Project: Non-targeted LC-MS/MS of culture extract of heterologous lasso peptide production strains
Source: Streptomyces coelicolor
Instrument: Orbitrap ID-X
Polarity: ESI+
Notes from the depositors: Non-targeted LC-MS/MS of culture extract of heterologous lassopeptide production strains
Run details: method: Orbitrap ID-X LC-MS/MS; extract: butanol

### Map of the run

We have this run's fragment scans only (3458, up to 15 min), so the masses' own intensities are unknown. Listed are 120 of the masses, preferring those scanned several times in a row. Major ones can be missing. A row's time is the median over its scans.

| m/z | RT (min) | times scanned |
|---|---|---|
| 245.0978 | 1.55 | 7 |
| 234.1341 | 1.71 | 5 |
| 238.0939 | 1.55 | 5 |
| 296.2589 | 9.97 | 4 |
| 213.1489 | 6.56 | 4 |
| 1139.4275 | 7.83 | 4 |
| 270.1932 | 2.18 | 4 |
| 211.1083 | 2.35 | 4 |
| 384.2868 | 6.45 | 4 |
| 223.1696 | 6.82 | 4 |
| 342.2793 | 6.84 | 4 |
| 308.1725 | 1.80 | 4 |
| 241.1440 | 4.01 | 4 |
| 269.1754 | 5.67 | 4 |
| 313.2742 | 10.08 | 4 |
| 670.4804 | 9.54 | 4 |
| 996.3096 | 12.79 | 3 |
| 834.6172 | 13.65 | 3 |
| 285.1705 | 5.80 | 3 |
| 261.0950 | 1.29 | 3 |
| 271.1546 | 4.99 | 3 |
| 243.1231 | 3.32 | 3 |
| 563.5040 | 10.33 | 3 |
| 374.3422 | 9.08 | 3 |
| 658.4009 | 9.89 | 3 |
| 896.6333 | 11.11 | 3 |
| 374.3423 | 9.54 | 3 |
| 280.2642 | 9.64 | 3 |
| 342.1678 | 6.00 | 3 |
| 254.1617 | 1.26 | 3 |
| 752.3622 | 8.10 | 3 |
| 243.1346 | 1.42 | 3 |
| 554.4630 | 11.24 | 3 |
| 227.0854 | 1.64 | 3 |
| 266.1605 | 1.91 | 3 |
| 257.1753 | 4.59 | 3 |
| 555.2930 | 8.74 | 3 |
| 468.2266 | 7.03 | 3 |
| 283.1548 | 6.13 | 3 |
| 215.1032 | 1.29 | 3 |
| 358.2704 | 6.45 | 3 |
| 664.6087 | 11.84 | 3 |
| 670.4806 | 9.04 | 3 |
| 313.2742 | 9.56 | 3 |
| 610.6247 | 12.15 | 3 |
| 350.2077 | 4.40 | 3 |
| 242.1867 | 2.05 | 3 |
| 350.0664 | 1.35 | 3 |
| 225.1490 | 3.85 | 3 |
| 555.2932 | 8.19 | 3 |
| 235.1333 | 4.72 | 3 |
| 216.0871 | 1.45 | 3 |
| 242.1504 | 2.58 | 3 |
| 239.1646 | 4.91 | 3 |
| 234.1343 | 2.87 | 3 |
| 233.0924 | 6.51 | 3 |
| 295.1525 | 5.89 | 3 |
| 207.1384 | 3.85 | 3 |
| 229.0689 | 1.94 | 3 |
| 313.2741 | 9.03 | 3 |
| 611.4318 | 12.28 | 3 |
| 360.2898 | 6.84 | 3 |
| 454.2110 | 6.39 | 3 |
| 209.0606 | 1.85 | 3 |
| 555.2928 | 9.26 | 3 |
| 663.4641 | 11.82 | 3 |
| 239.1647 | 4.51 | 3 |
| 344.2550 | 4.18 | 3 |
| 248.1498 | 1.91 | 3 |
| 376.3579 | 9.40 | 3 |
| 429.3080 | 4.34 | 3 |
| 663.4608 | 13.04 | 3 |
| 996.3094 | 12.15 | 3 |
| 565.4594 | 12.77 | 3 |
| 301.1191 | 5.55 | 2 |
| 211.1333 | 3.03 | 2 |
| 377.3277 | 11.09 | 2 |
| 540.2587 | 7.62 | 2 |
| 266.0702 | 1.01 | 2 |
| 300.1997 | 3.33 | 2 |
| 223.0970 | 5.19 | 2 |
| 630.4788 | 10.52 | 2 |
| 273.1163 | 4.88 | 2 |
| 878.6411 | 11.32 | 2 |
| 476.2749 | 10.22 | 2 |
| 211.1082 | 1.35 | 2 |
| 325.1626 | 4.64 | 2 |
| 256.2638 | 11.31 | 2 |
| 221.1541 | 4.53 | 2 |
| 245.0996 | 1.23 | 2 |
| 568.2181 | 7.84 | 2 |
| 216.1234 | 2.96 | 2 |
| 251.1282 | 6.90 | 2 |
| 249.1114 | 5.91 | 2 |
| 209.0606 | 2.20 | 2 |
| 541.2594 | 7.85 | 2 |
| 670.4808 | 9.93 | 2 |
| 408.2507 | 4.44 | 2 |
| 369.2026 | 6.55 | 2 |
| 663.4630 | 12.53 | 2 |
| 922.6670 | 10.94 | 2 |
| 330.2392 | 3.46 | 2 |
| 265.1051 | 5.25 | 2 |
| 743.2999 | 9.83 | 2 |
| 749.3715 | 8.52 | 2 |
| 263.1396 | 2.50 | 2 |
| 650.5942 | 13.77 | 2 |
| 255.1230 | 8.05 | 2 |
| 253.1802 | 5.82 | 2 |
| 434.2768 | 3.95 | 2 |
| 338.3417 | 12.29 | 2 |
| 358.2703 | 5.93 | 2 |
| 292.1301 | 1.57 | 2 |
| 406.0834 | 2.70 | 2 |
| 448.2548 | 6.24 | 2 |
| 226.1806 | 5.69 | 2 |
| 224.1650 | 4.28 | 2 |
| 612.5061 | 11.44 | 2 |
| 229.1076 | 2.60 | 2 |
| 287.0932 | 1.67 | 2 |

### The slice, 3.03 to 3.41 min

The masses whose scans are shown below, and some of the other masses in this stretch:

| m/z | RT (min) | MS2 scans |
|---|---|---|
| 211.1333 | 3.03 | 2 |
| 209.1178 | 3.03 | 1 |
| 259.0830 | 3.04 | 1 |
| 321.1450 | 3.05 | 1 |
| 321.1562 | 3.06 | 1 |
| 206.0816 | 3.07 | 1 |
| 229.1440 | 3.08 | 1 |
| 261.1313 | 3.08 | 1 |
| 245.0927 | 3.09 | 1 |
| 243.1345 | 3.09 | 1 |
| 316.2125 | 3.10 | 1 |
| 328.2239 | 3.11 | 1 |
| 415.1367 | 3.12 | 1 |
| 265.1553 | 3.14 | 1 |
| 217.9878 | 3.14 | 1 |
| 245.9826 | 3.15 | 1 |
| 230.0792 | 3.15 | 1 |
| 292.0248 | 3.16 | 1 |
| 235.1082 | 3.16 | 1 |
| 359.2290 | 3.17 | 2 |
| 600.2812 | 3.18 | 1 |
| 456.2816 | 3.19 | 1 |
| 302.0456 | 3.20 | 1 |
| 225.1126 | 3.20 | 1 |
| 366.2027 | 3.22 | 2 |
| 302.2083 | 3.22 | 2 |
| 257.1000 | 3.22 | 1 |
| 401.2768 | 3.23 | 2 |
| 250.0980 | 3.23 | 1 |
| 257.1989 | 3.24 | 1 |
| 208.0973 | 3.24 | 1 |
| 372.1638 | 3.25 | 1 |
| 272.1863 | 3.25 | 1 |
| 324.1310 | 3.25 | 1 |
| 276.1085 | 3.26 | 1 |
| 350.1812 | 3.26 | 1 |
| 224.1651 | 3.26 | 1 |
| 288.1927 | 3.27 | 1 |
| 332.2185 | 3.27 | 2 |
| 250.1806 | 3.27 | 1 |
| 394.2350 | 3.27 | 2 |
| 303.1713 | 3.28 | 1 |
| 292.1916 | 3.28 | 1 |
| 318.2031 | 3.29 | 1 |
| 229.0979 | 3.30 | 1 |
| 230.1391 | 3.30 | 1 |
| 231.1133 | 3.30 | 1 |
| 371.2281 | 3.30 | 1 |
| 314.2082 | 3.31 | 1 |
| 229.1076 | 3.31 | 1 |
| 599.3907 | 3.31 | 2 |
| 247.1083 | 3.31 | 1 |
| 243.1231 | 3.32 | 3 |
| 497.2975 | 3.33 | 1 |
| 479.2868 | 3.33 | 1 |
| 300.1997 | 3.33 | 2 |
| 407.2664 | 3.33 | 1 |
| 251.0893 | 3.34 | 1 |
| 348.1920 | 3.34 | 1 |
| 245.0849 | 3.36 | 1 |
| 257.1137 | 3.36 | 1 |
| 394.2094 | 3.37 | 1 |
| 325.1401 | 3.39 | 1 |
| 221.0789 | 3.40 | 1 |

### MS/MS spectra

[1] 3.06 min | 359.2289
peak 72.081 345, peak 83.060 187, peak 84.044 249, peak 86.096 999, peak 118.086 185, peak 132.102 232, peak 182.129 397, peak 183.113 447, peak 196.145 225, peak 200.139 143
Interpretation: [M+H]+ of C16H30N4O5; a weak lead is Gln-Val-Leu, CC(C)CC(NC(=O)C(NC(=O)C(N)CCC(N)=O)C(C)C)C(=O)O or something close to it.
Fragment ions:
- 72.081 = C4H10N+
- 83.060 = C4H7N2+
- 84.044 = C4H6NO+
- 86.096 = C5H12N+
- 118.086 = C5H12NO2+
- 132.102 = C6H14NO2+
- 182.129 = C9H16N3O+
- 183.113 = C9H15N2O2+
- 196.145 = C10H18N3O+
- 200.139 = C9H18N3O2+
Structure candidates for C16H30N4O5 [M+H]+, most likely first:
- Gln-Val-Leu, CC(C)CC(NC(=O)C(NC(=O)C(N)CCC(N)=O)C(C)C)C(=O)O (33%)
- Gln-Val-Ile, CCC(C)C(NC(=O)C(NC(=O)C(N)CCC(N)=O)C(C)C)C(=O)O (12%)
- other (55%)

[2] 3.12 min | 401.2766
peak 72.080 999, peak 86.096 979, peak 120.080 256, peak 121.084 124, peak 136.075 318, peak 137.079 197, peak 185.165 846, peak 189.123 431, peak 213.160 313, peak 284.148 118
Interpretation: C19H37N4O5+; most likely C19H36N4O5 as [M+H]+. No structure assigned. Class: Polypeptides.
Fragment ions:
- 72.080 = C4H10N+
- 86.096 = C5H12N+
- 120.080 = C8H10N+
- 136.075 = C8H10NO+
- 185.165 = C10H21N2O+
- 189.123 = C8H17N2O3+
- 213.160 = C11H21N2O2+
- 284.148 = C14H22NO5+

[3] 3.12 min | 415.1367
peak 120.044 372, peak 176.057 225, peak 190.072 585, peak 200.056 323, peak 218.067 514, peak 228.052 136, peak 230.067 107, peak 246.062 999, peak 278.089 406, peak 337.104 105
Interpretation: Ranked ion formulas (unconfirmed): C18H27N2O5S2+ 0.11.

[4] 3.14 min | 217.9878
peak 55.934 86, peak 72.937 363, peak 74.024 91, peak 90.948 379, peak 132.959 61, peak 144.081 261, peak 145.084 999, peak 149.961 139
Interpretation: No confident match or formula.

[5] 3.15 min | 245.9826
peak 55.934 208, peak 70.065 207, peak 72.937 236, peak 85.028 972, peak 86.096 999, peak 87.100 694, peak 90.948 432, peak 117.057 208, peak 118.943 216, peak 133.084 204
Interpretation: Not annotated.

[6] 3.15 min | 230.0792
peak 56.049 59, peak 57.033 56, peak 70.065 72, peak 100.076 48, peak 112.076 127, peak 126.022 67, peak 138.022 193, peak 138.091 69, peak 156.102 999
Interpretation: Small ions: 138.091 C8H12NO+, 112.076 C6H10NO+, 70.065 C4H8N+, 57.033 C3H5O+, 56.049 C3H6N+.

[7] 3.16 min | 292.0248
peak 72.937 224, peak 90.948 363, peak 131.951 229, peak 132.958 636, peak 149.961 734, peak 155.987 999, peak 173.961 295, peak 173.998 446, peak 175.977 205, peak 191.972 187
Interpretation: Reads as inorganic or metal-containing ion.

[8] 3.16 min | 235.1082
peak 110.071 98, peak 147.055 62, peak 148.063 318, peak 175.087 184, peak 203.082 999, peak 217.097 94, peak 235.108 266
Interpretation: C12H15N2O3+; most likely C12H14N2O3 as [M+H]+. No structure assigned.
Fragment ions:
- 147.055 = C8H7N2O+ loss of C4H8O2
- 148.063 = C8H8N2O+•
- 175.087 = C10H11N2O+ loss of C2H4O2
- 203.082 = C11H11N2O2+ loss of CH4O
- 217.097 = C12H13N2O2+ loss of H2O
- 235.108 = C12H15N2O3+ (precursor)
Structure candidates for C12H14N2O3 [M+H]+, most likely first:
- methyl 4-(2-oxo-1,3-dihydrobenzimidazol-5-yl)butanoate, COC(=O)CCCc1ccc2[nH]c(=O)[nH]c2c1 (9%)
- COC(=O)CCCc1nc2ccc(O)cc2[nH]1 (in silico) (5%)
- methyl 3-(3-oxo-2,4-dihydro-1H-quinoxalin-2-yl)propanoate, COC(=O)CCC1Nc2ccccc2NC1=O (4%)
- other (82%)

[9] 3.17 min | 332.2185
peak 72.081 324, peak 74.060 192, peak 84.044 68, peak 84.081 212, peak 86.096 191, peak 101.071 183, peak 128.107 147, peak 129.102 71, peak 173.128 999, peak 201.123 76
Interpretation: C15H30N3O5+; most likely C15H29N3O5 as [M+H]+. No structure assigned.
Fragment ions:
- 72.081 = C4H10N+
- 74.060 = C3H8NO+
- 84.044 = C4H6NO+
- 84.081 = C5H10N+
- 86.096 = C5H12N+
- 101.071 = C4H9N2O+
- 128.107 = C7H14NO+
- 129.102 = C6H13N2O+
- 173.128 = C8H17N2O2+
- 201.123 = C9H17N2O3+
Structure candidates for C15H29N3O5 [M+H]+, most likely first:
- Thr-Val-Leu, CC(C)CC(NC(=O)C(NC(=O)C(N)C(C)O)C(C)C)C(=O)O (20%)
- Thr-Val-Ile, CCC(C)C(NC(=O)C(NC(=O)C(N)C(C)O)C(C)C)C(=O)O (14%)
- other (66%)

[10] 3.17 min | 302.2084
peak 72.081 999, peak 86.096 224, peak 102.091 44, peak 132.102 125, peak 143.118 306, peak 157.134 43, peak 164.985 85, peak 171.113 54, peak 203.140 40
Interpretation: C14H28N3O4+; most likely C14H27N3O4 as [M+H]+. No structure assigned.
Fragment ions:
- 72.081 = C4H10N+
- 86.096 = C5H12N+
- 102.091 = C5H12NO+
- 132.102 = C6H14NO2+
- 143.118 = C7H15N2O+
- 157.134 = C8H17N2O+
- 171.113 = C8H15N2O2+
- 203.140 = C9H19N2O3+ loss of C5H9NO
Structure candidates for C14H27N3O4 [M+H]+, most likely first:
- Ala-Val-Ile, CCC(C)C(NC(=O)C(NC(=O)C(C)N)C(C)C)C(=O)O (17%)
- Ala-Val-Leu, CC(C)CC(NC(=O)C(NC(=O)C(C)N)C(C)C)C(=O)O (12%)
- other (71%)

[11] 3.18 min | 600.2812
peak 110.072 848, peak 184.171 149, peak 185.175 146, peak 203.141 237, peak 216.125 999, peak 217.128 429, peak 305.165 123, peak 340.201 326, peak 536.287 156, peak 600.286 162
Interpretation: C28H38N7O8+; most likely C28H37N7O8 as [M+H]+. No structure assigned. This scan alone may not settle the call.
Fragment ions:
- 110.072 = C5H8N3+
- 203.141 = C12H17N3+•
- 216.125 = C11H14N5+
- 305.165 = C20H21N2O+
- 340.201 = C20H26N3O2+
Structure candidates for C28H37N7O8 [M+H]+, most likely first:
- N=C(N)NCCCC(NC(=O)C(N)CC(=O)O)C(=O)NC(Cc1ccc(O)cc1)C(=O)NC(Cc1ccccc1)C(=O)O (in silico) (18%)
- other (82%)

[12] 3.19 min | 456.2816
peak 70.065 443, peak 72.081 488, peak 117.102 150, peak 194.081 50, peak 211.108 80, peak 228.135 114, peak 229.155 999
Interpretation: The ion is C21H38N5O6+.
Fragment ions:
- 70.065 = C4H8N+
- 72.081 = C4H10N+
- 117.102 = C5H13N2O+
- 194.081 = C10H12NO3+
- 211.108 = C10H15N2O3+
- 228.135 = C10H18N3O3+
- 229.155 = C11H21N2O3+

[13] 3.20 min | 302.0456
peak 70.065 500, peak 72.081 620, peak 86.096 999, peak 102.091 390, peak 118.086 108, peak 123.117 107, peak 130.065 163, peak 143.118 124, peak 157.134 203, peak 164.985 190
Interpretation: Small ions: 86.096 C5H12N+, 72.081 C4H10N+, 70.065 C4H8N+. Commonly read as 86.096 (leucine or isoleucine immonium), 70.065 (proline immonium), though other structures fit.

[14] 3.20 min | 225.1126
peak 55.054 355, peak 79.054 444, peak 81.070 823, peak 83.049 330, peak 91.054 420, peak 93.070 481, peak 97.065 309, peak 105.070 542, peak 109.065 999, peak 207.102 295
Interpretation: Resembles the [M+H]+ spectrum of Jasmonic acid (CCC=CCC1C(=O)CCC1CC(=O)O, m/z 211.1329); the precursor differs by +O -H2. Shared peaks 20, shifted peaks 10. Formula C12H16O4, [M+H]+. The link is tentative.
Fragment ions:
- 55.054 = C4H7+
- 79.054 = C6H7+
- 81.070 = C6H9+
- 83.049 = C5H7O+
- 91.054 = C7H7+
- 93.070 = C7H9+
- 97.065 = C6H9O+
- 105.070 = C8H9+
- 109.065 = C7H9O+

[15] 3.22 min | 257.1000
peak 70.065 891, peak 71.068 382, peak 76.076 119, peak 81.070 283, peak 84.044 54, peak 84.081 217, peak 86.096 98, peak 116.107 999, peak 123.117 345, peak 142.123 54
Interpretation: Small ions: 86.096 C5H12N+, 84.081 C5H10N+, 84.044 C4H6NO+, 81.070 C6H9+, 76.076 C3H10NO+, 70.065 C4H8N+. Commonly read as 84.081 (lysine or pipecolate immonium), 70.065 (proline immonium), though other structures fit.

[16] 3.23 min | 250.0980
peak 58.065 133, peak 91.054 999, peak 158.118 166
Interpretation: C15H12N3O+; most likely C15H11N3O as [M+H]+. No structure assigned.
Fragment ions:
- 91.054 = C7H7+

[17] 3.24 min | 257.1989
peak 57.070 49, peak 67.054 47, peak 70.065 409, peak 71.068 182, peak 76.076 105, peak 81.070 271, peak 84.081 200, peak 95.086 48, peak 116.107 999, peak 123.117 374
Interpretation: Small ions: 123.117 C9H15+, 116.107 C6H14NO+, 84.081 C5H10N+, 81.070 C6H9+, 76.076 C3H10NO+, 70.065 C4H8N+. Commonly read as 84.081 (lysine or pipecolate immonium), 70.065 (proline immonium), though other structures fit.

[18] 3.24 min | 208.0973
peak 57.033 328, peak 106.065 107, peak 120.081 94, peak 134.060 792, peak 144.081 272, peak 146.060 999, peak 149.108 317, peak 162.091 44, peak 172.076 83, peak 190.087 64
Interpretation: C11H14NO3+; most likely C11H13NO3 as [M+H]+. No structure assigned.
Fragment ions:
- 57.033 = C3H5O+
- 106.065 = C7H8N+
- 120.081 = C8H10N+ loss of C3H4O3
- 134.060 = C8H8NO+ loss of C3H6O2
- 144.081 = C10H10N+ loss of CH2O2 + H2O
- 146.060 = C9H8NO+ loss of C2H6O2
- 162.091 = C10H12NO+ loss of CH2O2
- 172.076 = C11H10NO+ loss of 2 H2O
Structure candidates for C11H13NO3 [M+H]+, most likely first:
- 3-(1H-indol-4-yloxy)propane-1,2-diol, OCC(O)COc1cccc2[nH]ccc12 (31%)
- 3-(1H-indol-3-yloxy)propane-1,2-diol, OCC(O)COc1c[nH]c2ccccc12 (11%)
- 3-(1H-indol-2-yloxy)propane-1,2-diol, OCC(O)COc1cc2ccccc2[nH]1 (9%)
- other (49%)

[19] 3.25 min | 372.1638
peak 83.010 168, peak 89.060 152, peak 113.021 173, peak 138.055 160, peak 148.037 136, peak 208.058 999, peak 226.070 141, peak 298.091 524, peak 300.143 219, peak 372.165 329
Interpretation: C15H27NNaO8+; most likely C15H27NO8 as [M+Na]+. No structure assigned. Class: Organooxygen compounds.
Fragment ions:
- 83.010 = C2H4NaO2+
- 89.060 = C4H9O2+
- 113.021 = C3H6NaO3+
- 138.055 = C7H8NO2+
- 148.037 = C6H7NNaO2+
- 208.058 = C8H11NNaO4+
- 300.143 = C14H22NO6+
- 372.165 = C15H27NNaO8+ (precursor)

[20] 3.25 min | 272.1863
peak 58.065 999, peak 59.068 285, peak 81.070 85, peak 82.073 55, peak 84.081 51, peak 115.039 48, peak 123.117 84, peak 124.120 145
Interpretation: C14H26NO4+; most likely C14H25NO4 as [M+H]+. No structure assigned.
Fragment ions:
- 58.065 = C3H8N+
- 81.070 = C6H9+
- 84.081 = C5H10N+
- 115.039 = C5H7O3+
- 123.117 = C9H15+
Structure candidates for C14H25NO4 [M+H]+, most likely first:
- CC1(C)CC(OC(=O)CCCC(=O)O)CC(C)(C)N1 (14%)
- COC(=O)CCC(=O)OC1CC(C)(C)NC(C)(C)C1 (4%)
- other (82%)

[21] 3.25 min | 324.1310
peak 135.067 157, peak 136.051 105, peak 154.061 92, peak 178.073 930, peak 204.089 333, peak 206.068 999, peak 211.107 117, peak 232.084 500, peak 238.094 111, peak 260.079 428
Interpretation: Ion formula probably C13H18N5O5+.
Fragment ions:
- 135.067 = C6H7N4+
- 136.051 = C6H6N3O+
- 154.061 = C6H8N3O2+
- 178.073 = C7H8N5O+
- 204.089 = C9H10N5O+
- 206.068 = C8H8N5O2+
- 211.107 = C10H15N2O3+
- 238.094 = C9H12N5O3+ loss of C4H6O2

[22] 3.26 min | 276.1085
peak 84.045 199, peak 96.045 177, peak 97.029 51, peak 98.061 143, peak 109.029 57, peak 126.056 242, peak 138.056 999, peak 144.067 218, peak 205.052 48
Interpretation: The ion is C11H18NO7+.

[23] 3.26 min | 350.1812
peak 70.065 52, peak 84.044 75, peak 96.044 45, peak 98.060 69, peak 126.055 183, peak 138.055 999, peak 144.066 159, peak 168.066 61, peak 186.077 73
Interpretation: Appears at about the same time as scan 19, and together they fit one molecule, C15H27NO8, as [M+Na]+ there and [M+H]+ here. That would make the ion C15H28NO8+.
Fragment ions:
- 70.065 = C4H8N+
- 84.044 = C4H6NO+
- 96.044 = C5H6NO+
- 98.060 = C5H8NO+
- 126.055 = C6H8NO2+
- 138.055 = C7H8NO2+
- 144.066 = C6H10NO3+
- 168.066 = C8H10NO3+
- 186.077 = C8H12NO4+

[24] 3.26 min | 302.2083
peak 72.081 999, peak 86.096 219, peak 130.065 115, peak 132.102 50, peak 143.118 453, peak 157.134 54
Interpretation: C14H28N3O4+; most likely C14H27N3O4 as [M+H]+. No structure assigned.
Fragment ions:
- 72.081 = C4H10N+
- 86.096 = C5H12N+
- 130.065 = C9H8N+
- 132.102 = C6H14NO2+
- 143.118 = C7H15N2O+
- 157.134 = C8H17N2O+
Structure candidates for C14H27N3O4 [M+H]+, most likely first:
- Ala-Val-Ile, CCC(C)C(NC(=O)C(NC(=O)C(C)N)C(C)C)C(=O)O (17%)
- Ala-Val-Leu, CC(C)CC(NC(=O)C(NC(=O)C(C)N)C(C)C)C(=O)O (12%)
- other (71%)

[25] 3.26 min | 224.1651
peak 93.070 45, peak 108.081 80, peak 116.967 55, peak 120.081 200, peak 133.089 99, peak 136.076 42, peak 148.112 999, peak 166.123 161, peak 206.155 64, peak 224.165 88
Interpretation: The ion is C13H22NO2+. Class: Benzene and substituted derivatives.
Fragment ions:
- 93.070 = C7H9+
- 108.081 = C7H10N+
- 120.081 = C8H10N+
- 136.076 = C8H10NO+ loss of C5H12O
- 148.112 = C10H14N+ loss of C3H8O2
- 166.123 = C10H16NO+ loss of C3H6O
- 224.165 = C13H22NO2+ (precursor)

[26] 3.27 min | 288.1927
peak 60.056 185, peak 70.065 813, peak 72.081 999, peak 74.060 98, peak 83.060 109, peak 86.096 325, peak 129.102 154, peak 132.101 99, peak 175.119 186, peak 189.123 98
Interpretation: C13H26N3O4+; most likely C13H25N3O4 as [M+H]+. No structure assigned.
Fragment ions:
- 70.065 = C4H8N+
- 72.081 = C4H10N+
- 74.060 = C3H8NO+
- 83.060 = C4H7N2+
- 86.096 = C5H12N+
- 129.102 = C6H13N2O+
- 132.101 = C6H14NO2+
- 189.123 = C8H17N2O3+ loss of C5H9NO
Structure candidates for C13H25N3O4 [M+H]+, most likely first:
- Val-Gly-Ile, CCC(C)C(NC(=O)CNC(=O)C(N)C(C)C)C(=O)O (35%)
- Val-Gly-Leu, CC(C)CC(NC(=O)CNC(=O)C(N)C(C)C)C(=O)O (9%)
- other (56%)

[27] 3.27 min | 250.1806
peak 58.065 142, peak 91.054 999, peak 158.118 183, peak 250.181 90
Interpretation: C15H24NO2+; most likely C15H24NO2 as [M]+. No structure assigned. Class: Benzene and substituted derivatives.
Fragment ions:
- 58.065 = C3H8N+
- 91.054 = C7H7+
- 158.118 = C8H16NO2+ loss of C7H8
- 250.181 = C15H24NO2+ (precursor)
Structure candidates for C15H24NO2 [M]+, most likely first:
- C[N+](C)(CCCCCC(=O)O)Cc1ccccc1 (in silico) (23%)
- other (77%)

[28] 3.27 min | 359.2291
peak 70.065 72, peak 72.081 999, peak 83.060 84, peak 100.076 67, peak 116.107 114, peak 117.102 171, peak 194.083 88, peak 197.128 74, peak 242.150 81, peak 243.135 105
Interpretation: C16H31N4O5+; most likely C16H30N4O5 as [M+H]+. No structure assigned.
Fragment ions:
- 70.065 = C4H8N+
- 72.081 = C4H10N+
- 83.060 = C4H7N2+
- 100.076 = C5H10NO+
- 116.107 = C6H14NO+
- 117.102 = C5H13N2O+
- 197.128 = C10H17N2O2+
- 242.150 = C11H20N3O3+
Structure candidates for C16H30N4O5 [M+H]+, most likely first:
- Val-Gln-Ile, CCC(C)C(NC(=O)C(CCC(N)=O)NC(=O)C(N)C(C)C)C(=O)O (15%)
- Val-Gln-Leu, CC(C)CC(NC(=O)C(CCC(N)=O)NC(=O)C(N)C(C)C)C(=O)O (13%)
- other (72%)

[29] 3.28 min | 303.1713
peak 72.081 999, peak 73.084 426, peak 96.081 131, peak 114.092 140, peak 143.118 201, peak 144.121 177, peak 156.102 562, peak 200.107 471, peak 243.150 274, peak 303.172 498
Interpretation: Ion formula probably C17H23N2O3+.
Fragment ions:
- 72.081 = C4H10N+
- 96.081 = C6H10N+
- 114.092 = C6H12NO+
- 143.118 = C7H15N2O+
- 156.102 = C8H14NO2+
- 200.107 = C13H14NO+
- 303.172 = C17H23N2O3+ (precursor)

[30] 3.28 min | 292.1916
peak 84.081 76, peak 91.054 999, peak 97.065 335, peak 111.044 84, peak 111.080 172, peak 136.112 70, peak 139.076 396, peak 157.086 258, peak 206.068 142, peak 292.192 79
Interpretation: Ion formula probably C17H26NO3+. Class: Benzene and substituted derivatives.
Fragment ions:
- 84.081 = C5H10N+
- 91.054 = C7H7+
- 97.065 = C6H9O+
- 111.044 = C6H7O2+
- 111.080 = C7H11O+
- 136.112 = C9H14N+
- 139.076 = C8H11O2+
- 157.086 = C8H13O3+
- 292.192 = C17H26NO3+ (precursor)

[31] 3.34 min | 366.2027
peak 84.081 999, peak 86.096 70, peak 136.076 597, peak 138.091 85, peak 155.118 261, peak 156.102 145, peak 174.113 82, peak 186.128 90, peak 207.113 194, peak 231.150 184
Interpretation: C18H28N3O5+; most likely C18H27N3O5 as [M+H]+. No structure assigned.
Fragment ions:
- 84.081 = C5H10N+
- 86.096 = C5H12N+
- 136.076 = C8H10NO+
- 138.091 = C8H12NO+
- 155.118 = C8H15N2O+
- 156.102 = C8H14NO2+
- 174.113 = C8H16NO3+
- 186.128 = C13H16N+
- 207.113 = C11H15N2O2+
- 231.150 = C14H19N2O+

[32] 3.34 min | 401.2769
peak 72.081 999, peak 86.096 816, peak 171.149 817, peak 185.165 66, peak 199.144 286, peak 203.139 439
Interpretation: C19H37N4O5+; most likely C19H36N4O5 as [M+H]+. No structure assigned.
Fragment ions:
- 72.081 = C4H10N+
- 86.096 = C5H12N+
- 171.149 = C9H19N2O+
- 185.165 = C10H21N2O+
- 199.144 = C10H19N2O2+
- 203.139 = C9H19N2O3+
Structure candidates for C19H36N4O5 [M+H]+, most likely first:
- CCC(C)C(NC(=O)C(NC(=O)C(N)C(C)C)C(C)C)C(=O)NC(C)C(=O)O (13%)
- CCC(C)C(NC(=O)C(C)NC(=O)C(NC(=O)C(N)C(C)C)C(C)C)C(=O)O (in silico) (6%)
- CC(C)CC(NC(=O)C(C)NC(=O)C(NC(=O)C(N)C(C)C)C(C)C)C(=O)O (in silico) (5%)
- other (76%)

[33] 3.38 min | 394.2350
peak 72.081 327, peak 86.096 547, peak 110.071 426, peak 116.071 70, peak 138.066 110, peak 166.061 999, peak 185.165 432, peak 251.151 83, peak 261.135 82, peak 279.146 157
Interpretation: Small ions: 138.066 C6H8N3O+, 116.071 C5H10NO2+, 110.071 C5H8N3+, 86.096 C5H12N+, 72.081 C4H10N+. Commonly read as 110.071 (histidine immonium), 86.096 (leucine or isoleucine immonium), though other structures fit. Ranked ion formulas (unconfirmed): C20H32N3O5+ 0.08.

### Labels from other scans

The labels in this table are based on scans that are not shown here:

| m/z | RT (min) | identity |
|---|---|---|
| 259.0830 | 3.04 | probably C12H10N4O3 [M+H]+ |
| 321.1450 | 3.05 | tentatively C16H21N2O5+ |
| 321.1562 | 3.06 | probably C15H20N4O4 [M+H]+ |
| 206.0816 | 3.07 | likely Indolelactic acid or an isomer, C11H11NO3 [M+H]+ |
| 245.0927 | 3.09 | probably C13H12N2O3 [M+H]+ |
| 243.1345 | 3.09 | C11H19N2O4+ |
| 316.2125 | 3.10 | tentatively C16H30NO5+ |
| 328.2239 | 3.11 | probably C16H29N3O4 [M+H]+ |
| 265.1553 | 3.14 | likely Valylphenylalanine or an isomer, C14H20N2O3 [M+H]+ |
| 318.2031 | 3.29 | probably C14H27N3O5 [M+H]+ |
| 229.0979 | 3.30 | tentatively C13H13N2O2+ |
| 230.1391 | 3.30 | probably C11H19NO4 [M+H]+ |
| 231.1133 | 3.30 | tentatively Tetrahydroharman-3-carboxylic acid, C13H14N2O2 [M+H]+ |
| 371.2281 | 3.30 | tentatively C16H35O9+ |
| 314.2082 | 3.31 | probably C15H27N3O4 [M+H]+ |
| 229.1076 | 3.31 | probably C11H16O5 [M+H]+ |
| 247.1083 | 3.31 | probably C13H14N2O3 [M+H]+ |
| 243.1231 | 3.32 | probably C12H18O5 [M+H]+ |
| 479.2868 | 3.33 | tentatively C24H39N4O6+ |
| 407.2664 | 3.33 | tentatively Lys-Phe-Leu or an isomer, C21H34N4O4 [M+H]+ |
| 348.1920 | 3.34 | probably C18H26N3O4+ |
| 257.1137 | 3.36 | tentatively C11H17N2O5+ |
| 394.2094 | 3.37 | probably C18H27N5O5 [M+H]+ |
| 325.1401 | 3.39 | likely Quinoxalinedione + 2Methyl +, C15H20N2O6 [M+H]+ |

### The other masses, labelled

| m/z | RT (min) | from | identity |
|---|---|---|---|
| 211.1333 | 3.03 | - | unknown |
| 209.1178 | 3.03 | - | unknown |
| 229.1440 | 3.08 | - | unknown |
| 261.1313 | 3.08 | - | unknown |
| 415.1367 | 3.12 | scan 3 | unknown |
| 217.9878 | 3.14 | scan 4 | unknown |
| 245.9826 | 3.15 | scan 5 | unknown |
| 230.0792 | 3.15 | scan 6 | unknown |
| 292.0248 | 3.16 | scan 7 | probably an inorganic or metal-containing ion |
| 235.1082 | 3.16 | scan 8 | probably C12H14N2O3 [M+H]+ |
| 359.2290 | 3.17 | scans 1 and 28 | tentatively Gln-Val-Leu or an isomer, C16H30N4O5 [M+H]+ |
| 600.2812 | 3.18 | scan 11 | probably C28H37N7O8 [M+H]+ |
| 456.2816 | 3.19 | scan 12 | C21H38N5O6+ |
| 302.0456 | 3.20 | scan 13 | unknown |
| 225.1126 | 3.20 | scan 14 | probably C12H16O4 [M+H]+ |
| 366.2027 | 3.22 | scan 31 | probably C18H27N3O5 [M+H]+ |
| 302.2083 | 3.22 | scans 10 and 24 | probably C14H27N3O4 [M+H]+ |
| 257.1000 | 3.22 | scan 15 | unknown |
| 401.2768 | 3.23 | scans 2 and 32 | probably C19H36N4O5 [M+H]+ |
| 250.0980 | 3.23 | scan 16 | probably C15H11N3O [M+H]+ |
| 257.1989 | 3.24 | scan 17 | unknown |
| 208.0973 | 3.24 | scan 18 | probably C11H13NO3 [M+H]+ |
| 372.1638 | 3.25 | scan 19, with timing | probably [M+Na]+ of the molecule that gives 350.1812 (C15H27NO8) |
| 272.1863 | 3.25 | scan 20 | probably C14H25NO4 [M+H]+ |
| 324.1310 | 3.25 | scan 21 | tentatively C13H18N5O5+ |
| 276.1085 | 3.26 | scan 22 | probably C11H18NO7+ |
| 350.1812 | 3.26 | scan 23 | probably C15H27NO8 [M+H]+ |
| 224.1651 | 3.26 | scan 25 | C13H22NO2+ |
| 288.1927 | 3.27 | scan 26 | probably C13H25N3O4 [M+H]+ |
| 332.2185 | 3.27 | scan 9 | probably C15H29N3O5 [M+H]+ |
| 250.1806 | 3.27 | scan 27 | probably C15H24NO2 [M]+ |
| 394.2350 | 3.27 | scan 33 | unknown |
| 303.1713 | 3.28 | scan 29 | tentatively C17H23N2O3+ |
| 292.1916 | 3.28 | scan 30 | tentatively C17H26NO3+ |
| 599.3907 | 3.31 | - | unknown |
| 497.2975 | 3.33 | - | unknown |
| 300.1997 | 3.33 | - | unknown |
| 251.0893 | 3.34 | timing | probably [M+Na]+ of the molecule that gives 229.1076 (C11H16O5) |
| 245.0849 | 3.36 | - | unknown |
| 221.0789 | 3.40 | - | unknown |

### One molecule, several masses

- At 3.26 min, 2 masses probably come from one molecule, C15H27NO8: 350.1812 [M+H]+ and 372.1638 [M+Na]+.
- At 3.31 min, 2 masses probably come from one molecule, C11H16O5: 229.1076 [M+H]+ and 251.0893 [M+Na]+.